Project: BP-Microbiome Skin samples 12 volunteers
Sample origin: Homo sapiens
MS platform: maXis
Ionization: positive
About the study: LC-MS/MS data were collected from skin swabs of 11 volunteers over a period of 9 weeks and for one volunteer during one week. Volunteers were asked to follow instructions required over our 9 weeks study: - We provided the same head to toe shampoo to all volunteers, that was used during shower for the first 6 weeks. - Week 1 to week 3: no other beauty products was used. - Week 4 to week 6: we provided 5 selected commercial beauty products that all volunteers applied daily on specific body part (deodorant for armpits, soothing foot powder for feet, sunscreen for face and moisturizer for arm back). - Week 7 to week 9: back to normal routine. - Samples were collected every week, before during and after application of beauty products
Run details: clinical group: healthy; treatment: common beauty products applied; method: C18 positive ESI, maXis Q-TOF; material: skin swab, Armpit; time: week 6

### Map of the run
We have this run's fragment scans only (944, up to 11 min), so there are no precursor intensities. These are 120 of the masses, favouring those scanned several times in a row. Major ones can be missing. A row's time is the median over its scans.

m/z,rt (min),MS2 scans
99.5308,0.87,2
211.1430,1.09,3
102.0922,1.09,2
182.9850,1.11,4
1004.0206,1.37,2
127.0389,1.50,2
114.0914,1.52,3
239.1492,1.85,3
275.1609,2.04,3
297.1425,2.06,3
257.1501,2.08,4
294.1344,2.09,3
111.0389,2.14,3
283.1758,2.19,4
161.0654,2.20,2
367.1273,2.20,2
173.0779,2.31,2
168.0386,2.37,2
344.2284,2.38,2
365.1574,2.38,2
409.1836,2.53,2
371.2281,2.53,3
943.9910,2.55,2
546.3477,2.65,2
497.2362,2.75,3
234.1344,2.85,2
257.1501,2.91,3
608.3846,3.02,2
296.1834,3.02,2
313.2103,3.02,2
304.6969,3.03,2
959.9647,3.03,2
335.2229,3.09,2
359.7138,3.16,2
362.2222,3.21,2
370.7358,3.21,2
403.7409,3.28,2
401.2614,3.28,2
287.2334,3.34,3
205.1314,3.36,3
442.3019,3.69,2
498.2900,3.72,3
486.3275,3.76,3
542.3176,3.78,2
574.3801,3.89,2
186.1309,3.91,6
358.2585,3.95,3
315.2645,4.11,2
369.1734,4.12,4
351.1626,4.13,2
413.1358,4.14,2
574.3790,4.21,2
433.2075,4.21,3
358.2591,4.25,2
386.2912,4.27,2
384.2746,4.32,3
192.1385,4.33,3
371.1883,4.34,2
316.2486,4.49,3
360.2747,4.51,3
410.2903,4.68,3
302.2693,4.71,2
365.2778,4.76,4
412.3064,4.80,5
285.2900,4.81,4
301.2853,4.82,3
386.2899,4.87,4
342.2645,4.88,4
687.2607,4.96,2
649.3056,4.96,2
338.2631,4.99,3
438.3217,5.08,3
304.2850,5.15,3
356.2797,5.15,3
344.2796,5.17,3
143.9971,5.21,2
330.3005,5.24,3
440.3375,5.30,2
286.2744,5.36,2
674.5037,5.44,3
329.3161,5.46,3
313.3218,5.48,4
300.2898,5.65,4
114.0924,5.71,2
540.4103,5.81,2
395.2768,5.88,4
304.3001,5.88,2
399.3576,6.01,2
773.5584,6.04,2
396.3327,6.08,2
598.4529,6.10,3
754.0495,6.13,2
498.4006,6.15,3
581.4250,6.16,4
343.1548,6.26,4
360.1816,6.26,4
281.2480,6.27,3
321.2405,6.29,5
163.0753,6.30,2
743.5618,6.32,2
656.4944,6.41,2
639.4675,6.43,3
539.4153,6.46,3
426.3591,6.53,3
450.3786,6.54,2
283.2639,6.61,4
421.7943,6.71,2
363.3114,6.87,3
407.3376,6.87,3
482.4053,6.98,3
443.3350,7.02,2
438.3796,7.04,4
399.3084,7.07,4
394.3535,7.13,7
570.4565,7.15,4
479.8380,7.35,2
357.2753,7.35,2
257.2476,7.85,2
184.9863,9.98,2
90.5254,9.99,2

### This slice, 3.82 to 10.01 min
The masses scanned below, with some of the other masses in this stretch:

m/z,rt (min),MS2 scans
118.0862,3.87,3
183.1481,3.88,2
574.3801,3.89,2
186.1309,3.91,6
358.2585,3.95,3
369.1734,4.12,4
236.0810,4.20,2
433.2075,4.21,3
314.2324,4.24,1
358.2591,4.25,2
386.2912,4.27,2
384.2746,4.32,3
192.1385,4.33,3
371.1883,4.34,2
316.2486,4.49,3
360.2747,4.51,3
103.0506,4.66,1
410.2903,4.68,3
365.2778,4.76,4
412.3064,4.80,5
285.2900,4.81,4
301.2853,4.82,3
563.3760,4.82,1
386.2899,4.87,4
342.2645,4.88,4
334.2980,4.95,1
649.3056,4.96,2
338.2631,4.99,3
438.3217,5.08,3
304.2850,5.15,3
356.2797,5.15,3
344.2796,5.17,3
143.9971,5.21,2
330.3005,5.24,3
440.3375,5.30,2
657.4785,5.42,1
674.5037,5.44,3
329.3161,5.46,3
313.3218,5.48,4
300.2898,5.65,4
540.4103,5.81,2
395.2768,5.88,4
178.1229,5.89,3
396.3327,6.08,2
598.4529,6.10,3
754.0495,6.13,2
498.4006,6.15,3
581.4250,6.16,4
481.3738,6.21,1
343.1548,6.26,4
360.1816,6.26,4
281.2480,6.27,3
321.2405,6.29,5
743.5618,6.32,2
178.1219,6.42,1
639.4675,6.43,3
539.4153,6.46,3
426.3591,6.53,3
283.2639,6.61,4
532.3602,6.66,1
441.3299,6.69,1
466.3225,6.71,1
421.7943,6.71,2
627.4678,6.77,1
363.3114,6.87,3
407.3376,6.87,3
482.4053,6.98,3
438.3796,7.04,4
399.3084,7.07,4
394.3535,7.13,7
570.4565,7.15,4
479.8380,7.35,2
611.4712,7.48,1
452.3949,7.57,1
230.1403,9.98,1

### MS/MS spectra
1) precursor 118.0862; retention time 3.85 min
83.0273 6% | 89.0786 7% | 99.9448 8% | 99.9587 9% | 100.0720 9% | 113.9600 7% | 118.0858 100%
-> Composition C5H12NO2+; not identified further.

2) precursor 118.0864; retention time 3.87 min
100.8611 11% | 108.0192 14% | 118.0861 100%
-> Ion formula probably C5H12NO2+. A better scan would help confirm this.

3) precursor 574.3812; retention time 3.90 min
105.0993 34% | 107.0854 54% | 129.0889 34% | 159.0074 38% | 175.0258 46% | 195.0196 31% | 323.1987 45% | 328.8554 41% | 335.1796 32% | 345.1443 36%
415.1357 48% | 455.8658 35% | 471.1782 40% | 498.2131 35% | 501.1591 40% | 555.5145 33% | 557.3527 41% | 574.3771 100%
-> Neutral losses: NH3 to 557.3527. By mass alone: 107.0854 C8H11+.

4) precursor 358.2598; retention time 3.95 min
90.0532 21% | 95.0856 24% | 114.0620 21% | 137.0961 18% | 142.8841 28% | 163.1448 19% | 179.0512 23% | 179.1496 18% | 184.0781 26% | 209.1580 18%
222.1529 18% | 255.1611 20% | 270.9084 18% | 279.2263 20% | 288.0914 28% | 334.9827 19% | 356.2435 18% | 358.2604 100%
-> By mass alone: 95.0856 C7H11+.

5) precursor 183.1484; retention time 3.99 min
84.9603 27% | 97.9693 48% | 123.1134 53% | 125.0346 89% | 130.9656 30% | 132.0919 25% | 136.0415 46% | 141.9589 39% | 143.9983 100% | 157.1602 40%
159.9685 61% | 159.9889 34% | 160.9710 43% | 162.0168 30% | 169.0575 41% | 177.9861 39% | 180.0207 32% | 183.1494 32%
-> Ion formula probably C10H19N2O+. A better scan would help confirm this. Much of the strong signal is not assigned to this ion.

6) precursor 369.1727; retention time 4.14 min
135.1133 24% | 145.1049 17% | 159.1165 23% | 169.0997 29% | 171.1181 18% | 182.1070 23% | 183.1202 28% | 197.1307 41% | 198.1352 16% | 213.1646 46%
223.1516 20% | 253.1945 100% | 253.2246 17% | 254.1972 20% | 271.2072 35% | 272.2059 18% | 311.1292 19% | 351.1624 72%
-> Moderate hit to dehydroepiandrosterone sulfate, CC12CCC3C(CC=C4CC(OS(=O)(=O)O)CCC43C)C1CCC2=O; C19H28O5S as [M+H]+. The formula is firmer than the structure.
Peaks:
  145.1049: C8H17S+
  159.1165: C12H15+
  169.0997: C13H13+
  171.1181: C13H15+ (C6H14O5S lost)
  183.1202: C11H19S+ (C8H10O5 lost)
  197.1307: C15H17+
  213.1646: C16H21+ (C3H8O5S lost)
  271.2072: C19H27O+ (H2O4S lost)
  311.1292: C16H23O4S+ (C3H6O lost)
  351.1624: C19H27O4S+ (H2O lost)

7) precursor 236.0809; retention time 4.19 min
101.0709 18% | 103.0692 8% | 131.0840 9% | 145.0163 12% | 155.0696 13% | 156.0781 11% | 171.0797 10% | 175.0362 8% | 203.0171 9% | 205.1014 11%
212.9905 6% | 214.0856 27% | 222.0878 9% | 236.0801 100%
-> Neutral losses: C3H9NO2 to 145.0163. By mass alone: 101.0709 C4H9N2O+.

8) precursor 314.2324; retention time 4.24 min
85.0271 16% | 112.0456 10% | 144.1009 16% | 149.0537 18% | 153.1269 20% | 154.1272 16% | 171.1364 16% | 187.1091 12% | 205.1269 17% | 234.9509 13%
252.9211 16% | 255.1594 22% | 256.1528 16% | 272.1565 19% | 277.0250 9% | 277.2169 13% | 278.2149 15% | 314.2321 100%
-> acylcarnitine; CAR 10:1; C17H31NO4; [M+H]+.
Peaks:
  85.0271: C4H5O2+
  144.1009: C7H14NO2+ (C10H18O2 lost)
  153.1269: C10H17O+ (C7H15NO3 lost)
  171.1364: C10H19O2+ (C7H13NO2 lost)
  255.1594: C14H23O4+ (C3H9N lost)
  256.1528: C13H22NO4+ (C4H10 lost)
  314.2321: C17H32NO4+ precursor

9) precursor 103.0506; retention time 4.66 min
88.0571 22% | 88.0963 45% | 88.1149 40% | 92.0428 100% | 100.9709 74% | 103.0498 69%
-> Ion formula probably C3H7N2O2+. Much of the strong signal is not assigned to this ion.

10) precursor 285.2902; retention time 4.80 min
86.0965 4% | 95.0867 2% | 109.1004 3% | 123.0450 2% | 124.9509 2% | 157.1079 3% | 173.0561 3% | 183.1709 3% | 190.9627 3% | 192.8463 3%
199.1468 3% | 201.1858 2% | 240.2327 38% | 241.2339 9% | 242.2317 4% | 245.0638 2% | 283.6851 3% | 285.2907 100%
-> Likely formula C17H36N2O ([M+H]+, ion C17H37N2O+).
Peaks:
  86.0965: C5H12N+ (C12H25NO lost)
  95.0867: C7H11+
  109.1004: C8H13+
  240.2327: C15H30NO+ (C2H7N lost)
  285.2907: C17H37N2O+ precursor
Chance of each structure for C17H36N2O [M+H]+:
  N-[3-(Dimethylamino)propyl]dodecanamide, CCCCCCCCCCCC(=O)NCCCN(C)C 29%
  N-[3-(ethylamino)propyl]dodecanamide, CCCCCCCCCCCC(=O)NCCCNCC 4%
  N-[2-(dimethylamino)ethyl]tridecanamide, CCCCCCCCCCCCC(=O)NCCN(C)C 3%
  none of these 64%

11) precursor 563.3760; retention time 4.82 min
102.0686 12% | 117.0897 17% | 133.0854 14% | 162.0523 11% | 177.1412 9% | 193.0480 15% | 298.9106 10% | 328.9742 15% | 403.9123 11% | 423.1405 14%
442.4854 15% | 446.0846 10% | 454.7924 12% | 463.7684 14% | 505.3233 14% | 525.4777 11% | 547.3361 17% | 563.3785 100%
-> Ion formula probably C27H56NaO10+. This ion alone may not settle the call.

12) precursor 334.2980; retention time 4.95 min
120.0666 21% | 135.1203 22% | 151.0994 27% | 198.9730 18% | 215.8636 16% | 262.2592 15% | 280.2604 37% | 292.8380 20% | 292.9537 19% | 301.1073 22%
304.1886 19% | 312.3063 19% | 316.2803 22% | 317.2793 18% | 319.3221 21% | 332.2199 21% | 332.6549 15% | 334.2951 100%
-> Ion formula probably C18H40NO4+. A better scan would help confirm this. Much of the strong signal is not assigned to this ion.

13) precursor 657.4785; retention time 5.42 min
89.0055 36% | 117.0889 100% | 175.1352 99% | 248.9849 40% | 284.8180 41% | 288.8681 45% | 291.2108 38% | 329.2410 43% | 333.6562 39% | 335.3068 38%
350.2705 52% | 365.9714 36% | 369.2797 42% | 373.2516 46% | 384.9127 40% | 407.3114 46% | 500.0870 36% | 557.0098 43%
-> Ion formula probably C33H69O12+. This spectrum alone may not be enough to confirm it. Much of the strong signal is not assigned to this ion.

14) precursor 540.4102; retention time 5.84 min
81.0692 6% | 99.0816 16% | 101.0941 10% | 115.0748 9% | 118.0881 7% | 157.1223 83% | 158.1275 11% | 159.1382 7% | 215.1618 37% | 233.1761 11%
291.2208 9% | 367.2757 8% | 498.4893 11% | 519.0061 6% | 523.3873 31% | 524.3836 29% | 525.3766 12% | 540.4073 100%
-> Composition C27H58NO9+; not identified further.
Peaks:
  81.0692: C6H9+
  99.0816: C6H11O+
  115.0748: C6H11O2+
  157.1223: C9H17O2+
  159.1382: C9H19O2+
  233.1761: C12H25O4+
  523.3873: C27H55O9+ (NH3 lost)
  524.3836: C26H54NO9+ (CH4 lost)
  540.4073: C27H58NO9+ precursor

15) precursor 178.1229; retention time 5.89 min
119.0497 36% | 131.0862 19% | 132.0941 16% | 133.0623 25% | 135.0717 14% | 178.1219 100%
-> Composition C11H16NO+; not identified further.
Peaks:
  119.0497: C8H7O+ (C3H9N lost)
  131.0862: C10H11+ (CH5NO lost)
  178.1219: C11H16NO+ precursor

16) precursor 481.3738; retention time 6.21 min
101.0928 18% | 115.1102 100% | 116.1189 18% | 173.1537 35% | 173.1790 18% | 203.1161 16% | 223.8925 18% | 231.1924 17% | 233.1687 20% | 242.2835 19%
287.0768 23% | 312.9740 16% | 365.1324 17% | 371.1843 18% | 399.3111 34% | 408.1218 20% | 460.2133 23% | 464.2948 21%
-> Ion formula probably C25H53O8+. This ion alone may not settle the call. Much of the strong signal is not assigned to this ion.

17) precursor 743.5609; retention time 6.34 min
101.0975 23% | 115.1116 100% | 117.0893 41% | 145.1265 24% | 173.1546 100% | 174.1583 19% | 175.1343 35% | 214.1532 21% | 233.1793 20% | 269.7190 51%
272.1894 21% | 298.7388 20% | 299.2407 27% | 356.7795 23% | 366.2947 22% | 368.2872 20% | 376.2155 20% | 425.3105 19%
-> By mass alone: 173.1546 C10H21O2+, 101.0975 C6H13O+.

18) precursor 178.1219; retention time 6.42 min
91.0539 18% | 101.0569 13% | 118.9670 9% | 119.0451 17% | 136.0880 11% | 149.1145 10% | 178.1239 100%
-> Ion formula probably C11H16NO+.

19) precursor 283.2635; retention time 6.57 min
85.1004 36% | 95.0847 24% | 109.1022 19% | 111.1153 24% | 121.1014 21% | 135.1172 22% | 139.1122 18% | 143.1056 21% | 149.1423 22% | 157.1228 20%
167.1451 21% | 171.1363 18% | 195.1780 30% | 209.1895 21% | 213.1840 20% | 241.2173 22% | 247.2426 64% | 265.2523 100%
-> Composition C18H35O2+; not identified further.
Peaks:
  85.1004: C6H13+ (C12H22O2 lost)
  95.0847: C7H11+ (C11H24O2 lost)
  109.1022: C8H13+ (C10H22O2 lost)
  111.1153: C8H15+ (C10H20O2 lost)
  121.1014: C9H13+
  135.1172: C10H15+
  139.1122: C9H15O+ (C9H20O lost)
  143.1056: C8H15O2+ (C10H20 lost)
  157.1228: C9H17O2+ (C9H18 lost)
  171.1363: C10H19O2+ (C8H16 lost)
  209.1895: C14H25O+ (C4H10O lost)
  213.1840: C13H25O2+ (C5H10 lost)
  241.2173: C15H29O2+ (C3H6 lost)
  247.2426: C18H31+ (2 H2O lost)
  265.2523: C18H33O+ (H2O lost)

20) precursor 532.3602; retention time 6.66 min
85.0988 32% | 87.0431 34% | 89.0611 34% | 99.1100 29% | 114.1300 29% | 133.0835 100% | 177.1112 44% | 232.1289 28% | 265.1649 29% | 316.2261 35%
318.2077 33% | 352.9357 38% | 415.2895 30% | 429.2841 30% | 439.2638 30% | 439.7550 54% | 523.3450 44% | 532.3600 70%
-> By mass alone: 89.0611 C4H9O2+, 87.0431 C4H7O2+. Commonly read as 89.0611 (polyethylene glycol unit), though other structures fit.

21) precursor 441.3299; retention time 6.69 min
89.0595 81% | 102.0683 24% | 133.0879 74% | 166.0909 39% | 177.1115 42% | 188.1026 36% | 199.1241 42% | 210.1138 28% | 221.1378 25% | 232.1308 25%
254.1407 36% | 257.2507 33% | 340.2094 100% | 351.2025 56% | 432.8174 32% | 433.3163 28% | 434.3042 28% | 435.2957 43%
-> By mass alone: 89.0595 C4H9O2+. Commonly read as 89.0595 (polyethylene glycol unit), though other structures fit. Formula candidates: C24H45N2O5+ 0.08.

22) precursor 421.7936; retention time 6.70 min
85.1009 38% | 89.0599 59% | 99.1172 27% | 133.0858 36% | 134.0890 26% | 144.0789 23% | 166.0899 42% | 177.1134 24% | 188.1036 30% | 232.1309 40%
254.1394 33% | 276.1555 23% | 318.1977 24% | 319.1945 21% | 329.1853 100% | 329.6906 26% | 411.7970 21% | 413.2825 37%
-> By mass alone: 99.1172 C7H15+, 89.0599 C4H9O2+, 85.1009 C6H13+. Commonly read as 89.0599 (polyethylene glycol unit), though other structures fit.

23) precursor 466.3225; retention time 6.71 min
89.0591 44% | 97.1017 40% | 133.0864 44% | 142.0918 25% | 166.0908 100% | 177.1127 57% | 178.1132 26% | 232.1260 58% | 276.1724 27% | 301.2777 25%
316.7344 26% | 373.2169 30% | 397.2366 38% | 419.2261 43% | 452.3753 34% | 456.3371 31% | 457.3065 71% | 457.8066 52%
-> By mass alone: 97.1017 C7H13+, 89.0591 C4H9O2+. Commonly read as 89.0591 (polyethylene glycol unit), though other structures fit.

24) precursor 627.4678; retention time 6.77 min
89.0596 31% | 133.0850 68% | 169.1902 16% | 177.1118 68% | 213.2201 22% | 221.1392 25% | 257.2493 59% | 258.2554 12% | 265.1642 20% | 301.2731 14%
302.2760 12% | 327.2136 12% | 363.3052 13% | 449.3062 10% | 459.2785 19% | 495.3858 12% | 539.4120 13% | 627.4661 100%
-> Likely formula C32H66O11 ([M+H]+, ion C32H67O11+).
Peaks:
  89.0596: C4H9O2+
  133.0850: C6H13O3+
  177.1118: C8H17O4+
  213.2201: C14H29O+
  221.1392: C10H21O5+
  257.2493: C16H33O2+
  265.1642: C12H25O6+
  301.2731: C18H37O3+
  327.2136: C18H31O5+
  459.2785: C20H43O11+ (C12H24 lost)
  495.3858: C26H55O8+ (C6H12O3 lost)
  539.4120: C28H59O9+ (C4H8O2 lost)
  627.4661: C32H67O11+ precursor
Chance of each structure for C32H66O11 [M+H]+:
  CCCCCCCCCCCCOCCOCCOCCOCCOCCOCCOCCOCCOCCOCCO 46%
  none of these 54%

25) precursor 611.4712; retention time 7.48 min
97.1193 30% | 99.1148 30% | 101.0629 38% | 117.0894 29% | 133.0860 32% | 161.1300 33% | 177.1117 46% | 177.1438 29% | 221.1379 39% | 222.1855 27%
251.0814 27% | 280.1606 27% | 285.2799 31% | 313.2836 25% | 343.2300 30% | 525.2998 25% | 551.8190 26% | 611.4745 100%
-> Ion formula probably C32H67O10+. A better scan would help confirm this. Much of the strong signal is not assigned to this ion.

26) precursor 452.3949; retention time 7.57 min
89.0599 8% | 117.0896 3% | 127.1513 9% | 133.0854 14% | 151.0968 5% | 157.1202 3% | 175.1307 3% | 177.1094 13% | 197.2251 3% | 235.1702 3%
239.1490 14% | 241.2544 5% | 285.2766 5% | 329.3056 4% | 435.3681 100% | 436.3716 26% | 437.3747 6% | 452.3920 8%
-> Likely formula C24H50O6 ([M+NH4]+, ion C24H54NO6+). Likely class: Organooxygen compounds.
Peaks:
  151.0968: C6H15O4+
  239.1490: C10H23O6+
  241.2544: C16H33O+
  435.3681: C24H51O6+ (NH3 lost)
  452.3920: C24H54NO6+ precursor
Chance of each structure for C24H50O6 [M+NH4]+:
  CCCCCCCCCCCCCCOCCOCCOCCOCCOCCO 52%
  none of these 48%

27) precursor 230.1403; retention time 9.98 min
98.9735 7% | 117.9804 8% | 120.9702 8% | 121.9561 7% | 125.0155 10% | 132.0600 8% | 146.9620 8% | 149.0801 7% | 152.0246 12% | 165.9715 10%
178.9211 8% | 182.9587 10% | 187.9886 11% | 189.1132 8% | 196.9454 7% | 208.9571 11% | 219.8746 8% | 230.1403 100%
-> Ion formula probably C12H16N5+. This ion alone may not settle the call.

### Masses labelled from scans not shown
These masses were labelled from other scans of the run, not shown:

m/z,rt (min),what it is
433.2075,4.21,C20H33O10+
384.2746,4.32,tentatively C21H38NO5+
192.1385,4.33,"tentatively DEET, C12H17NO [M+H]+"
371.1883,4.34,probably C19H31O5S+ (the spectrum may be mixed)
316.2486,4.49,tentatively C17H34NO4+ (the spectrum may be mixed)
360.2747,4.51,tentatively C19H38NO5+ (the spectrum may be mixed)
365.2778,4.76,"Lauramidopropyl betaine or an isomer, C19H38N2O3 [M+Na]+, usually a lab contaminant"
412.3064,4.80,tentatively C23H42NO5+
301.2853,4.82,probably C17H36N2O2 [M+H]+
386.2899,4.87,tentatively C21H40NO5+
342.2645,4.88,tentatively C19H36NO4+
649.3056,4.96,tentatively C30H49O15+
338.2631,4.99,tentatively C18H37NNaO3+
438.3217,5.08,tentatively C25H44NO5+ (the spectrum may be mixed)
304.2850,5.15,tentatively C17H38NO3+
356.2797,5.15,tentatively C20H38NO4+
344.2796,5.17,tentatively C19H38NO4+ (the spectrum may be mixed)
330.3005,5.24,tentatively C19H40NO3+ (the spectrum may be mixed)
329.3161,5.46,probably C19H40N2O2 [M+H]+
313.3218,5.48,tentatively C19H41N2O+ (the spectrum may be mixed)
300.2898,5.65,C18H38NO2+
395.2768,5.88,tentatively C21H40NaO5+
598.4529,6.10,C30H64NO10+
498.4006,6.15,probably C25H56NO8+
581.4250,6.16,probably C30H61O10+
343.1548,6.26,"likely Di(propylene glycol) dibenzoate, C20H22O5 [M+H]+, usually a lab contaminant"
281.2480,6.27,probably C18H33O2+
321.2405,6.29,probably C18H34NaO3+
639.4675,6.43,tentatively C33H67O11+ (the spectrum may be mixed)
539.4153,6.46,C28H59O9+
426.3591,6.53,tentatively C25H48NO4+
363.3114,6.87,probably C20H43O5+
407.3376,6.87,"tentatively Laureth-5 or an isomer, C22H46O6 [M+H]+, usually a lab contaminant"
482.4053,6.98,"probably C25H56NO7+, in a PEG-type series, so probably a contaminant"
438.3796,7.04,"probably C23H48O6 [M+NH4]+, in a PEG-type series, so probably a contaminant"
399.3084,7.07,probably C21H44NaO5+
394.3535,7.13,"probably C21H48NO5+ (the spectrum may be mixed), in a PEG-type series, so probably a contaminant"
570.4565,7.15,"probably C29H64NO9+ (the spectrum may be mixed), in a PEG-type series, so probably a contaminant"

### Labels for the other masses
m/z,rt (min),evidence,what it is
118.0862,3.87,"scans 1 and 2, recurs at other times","probably C5H12NO2+ (perhaps background, or a peak's tail)"
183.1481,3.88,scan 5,tentatively C10H19N2O+ (the spectrum may be mixed)
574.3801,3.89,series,"likely an ethoxylated polymer, one of a series 44.026 Da apart in neutral mass"
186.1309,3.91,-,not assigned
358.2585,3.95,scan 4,not assigned
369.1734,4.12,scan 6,"tentatively dehydroepiandrosterone sulfate or an isomer, C19H28O5S [M+H]+"
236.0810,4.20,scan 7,not assigned
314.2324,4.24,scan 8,"CAR 10:1, C17H31NO4 [M+H]+"
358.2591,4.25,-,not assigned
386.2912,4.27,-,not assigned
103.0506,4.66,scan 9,tentatively C3H7N2O2+ (the spectrum may be mixed)
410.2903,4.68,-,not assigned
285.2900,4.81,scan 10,probably C17H36N2O [M+H]+
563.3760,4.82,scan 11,tentatively C27H56NaO10+
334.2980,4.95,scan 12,tentatively C18H40NO4+ (the spectrum may be mixed)
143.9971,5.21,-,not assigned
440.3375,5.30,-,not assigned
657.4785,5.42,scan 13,tentatively C33H69O12+ (the spectrum may be mixed)
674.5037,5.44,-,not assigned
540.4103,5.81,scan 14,C27H58NO9+
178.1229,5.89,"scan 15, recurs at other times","C11H16NO+ (perhaps background, or a peak's tail)"
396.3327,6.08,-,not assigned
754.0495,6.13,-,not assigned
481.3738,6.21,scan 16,tentatively C25H53O8+ (the spectrum may be mixed)
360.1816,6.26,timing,"probably [M+NH4]+ of the molecule that gives 343.1548 (likely Di(propylene glycol) dibenzoate), usually a lab contaminant"
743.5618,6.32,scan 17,not assigned
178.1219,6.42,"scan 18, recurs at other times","tentatively C11H16NO+ (perhaps background, or a peak's tail)"
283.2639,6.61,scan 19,C18H35O2+
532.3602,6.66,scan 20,not assigned
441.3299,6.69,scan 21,not assigned
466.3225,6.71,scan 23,not assigned
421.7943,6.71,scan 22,not assigned
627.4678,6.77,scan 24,probably C32H66O11 [M+H]+
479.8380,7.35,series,"likely an ethoxylated polymer, one of a series 44.026 Da apart in neutral mass"
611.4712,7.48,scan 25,tentatively C32H67O10+ (the spectrum may be mixed)
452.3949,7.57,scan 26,probably C24H50O6 [M+NH4]+
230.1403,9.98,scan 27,tentatively C12H16N5+

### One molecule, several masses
- At 6.26 min, 2 masses probably come from one molecule, likely Di(propylene glycol) dibenzoate (C20H22O5), usually a lab contaminant: 343.1548 [M+H]+ and 360.1816 [M+NH4]+.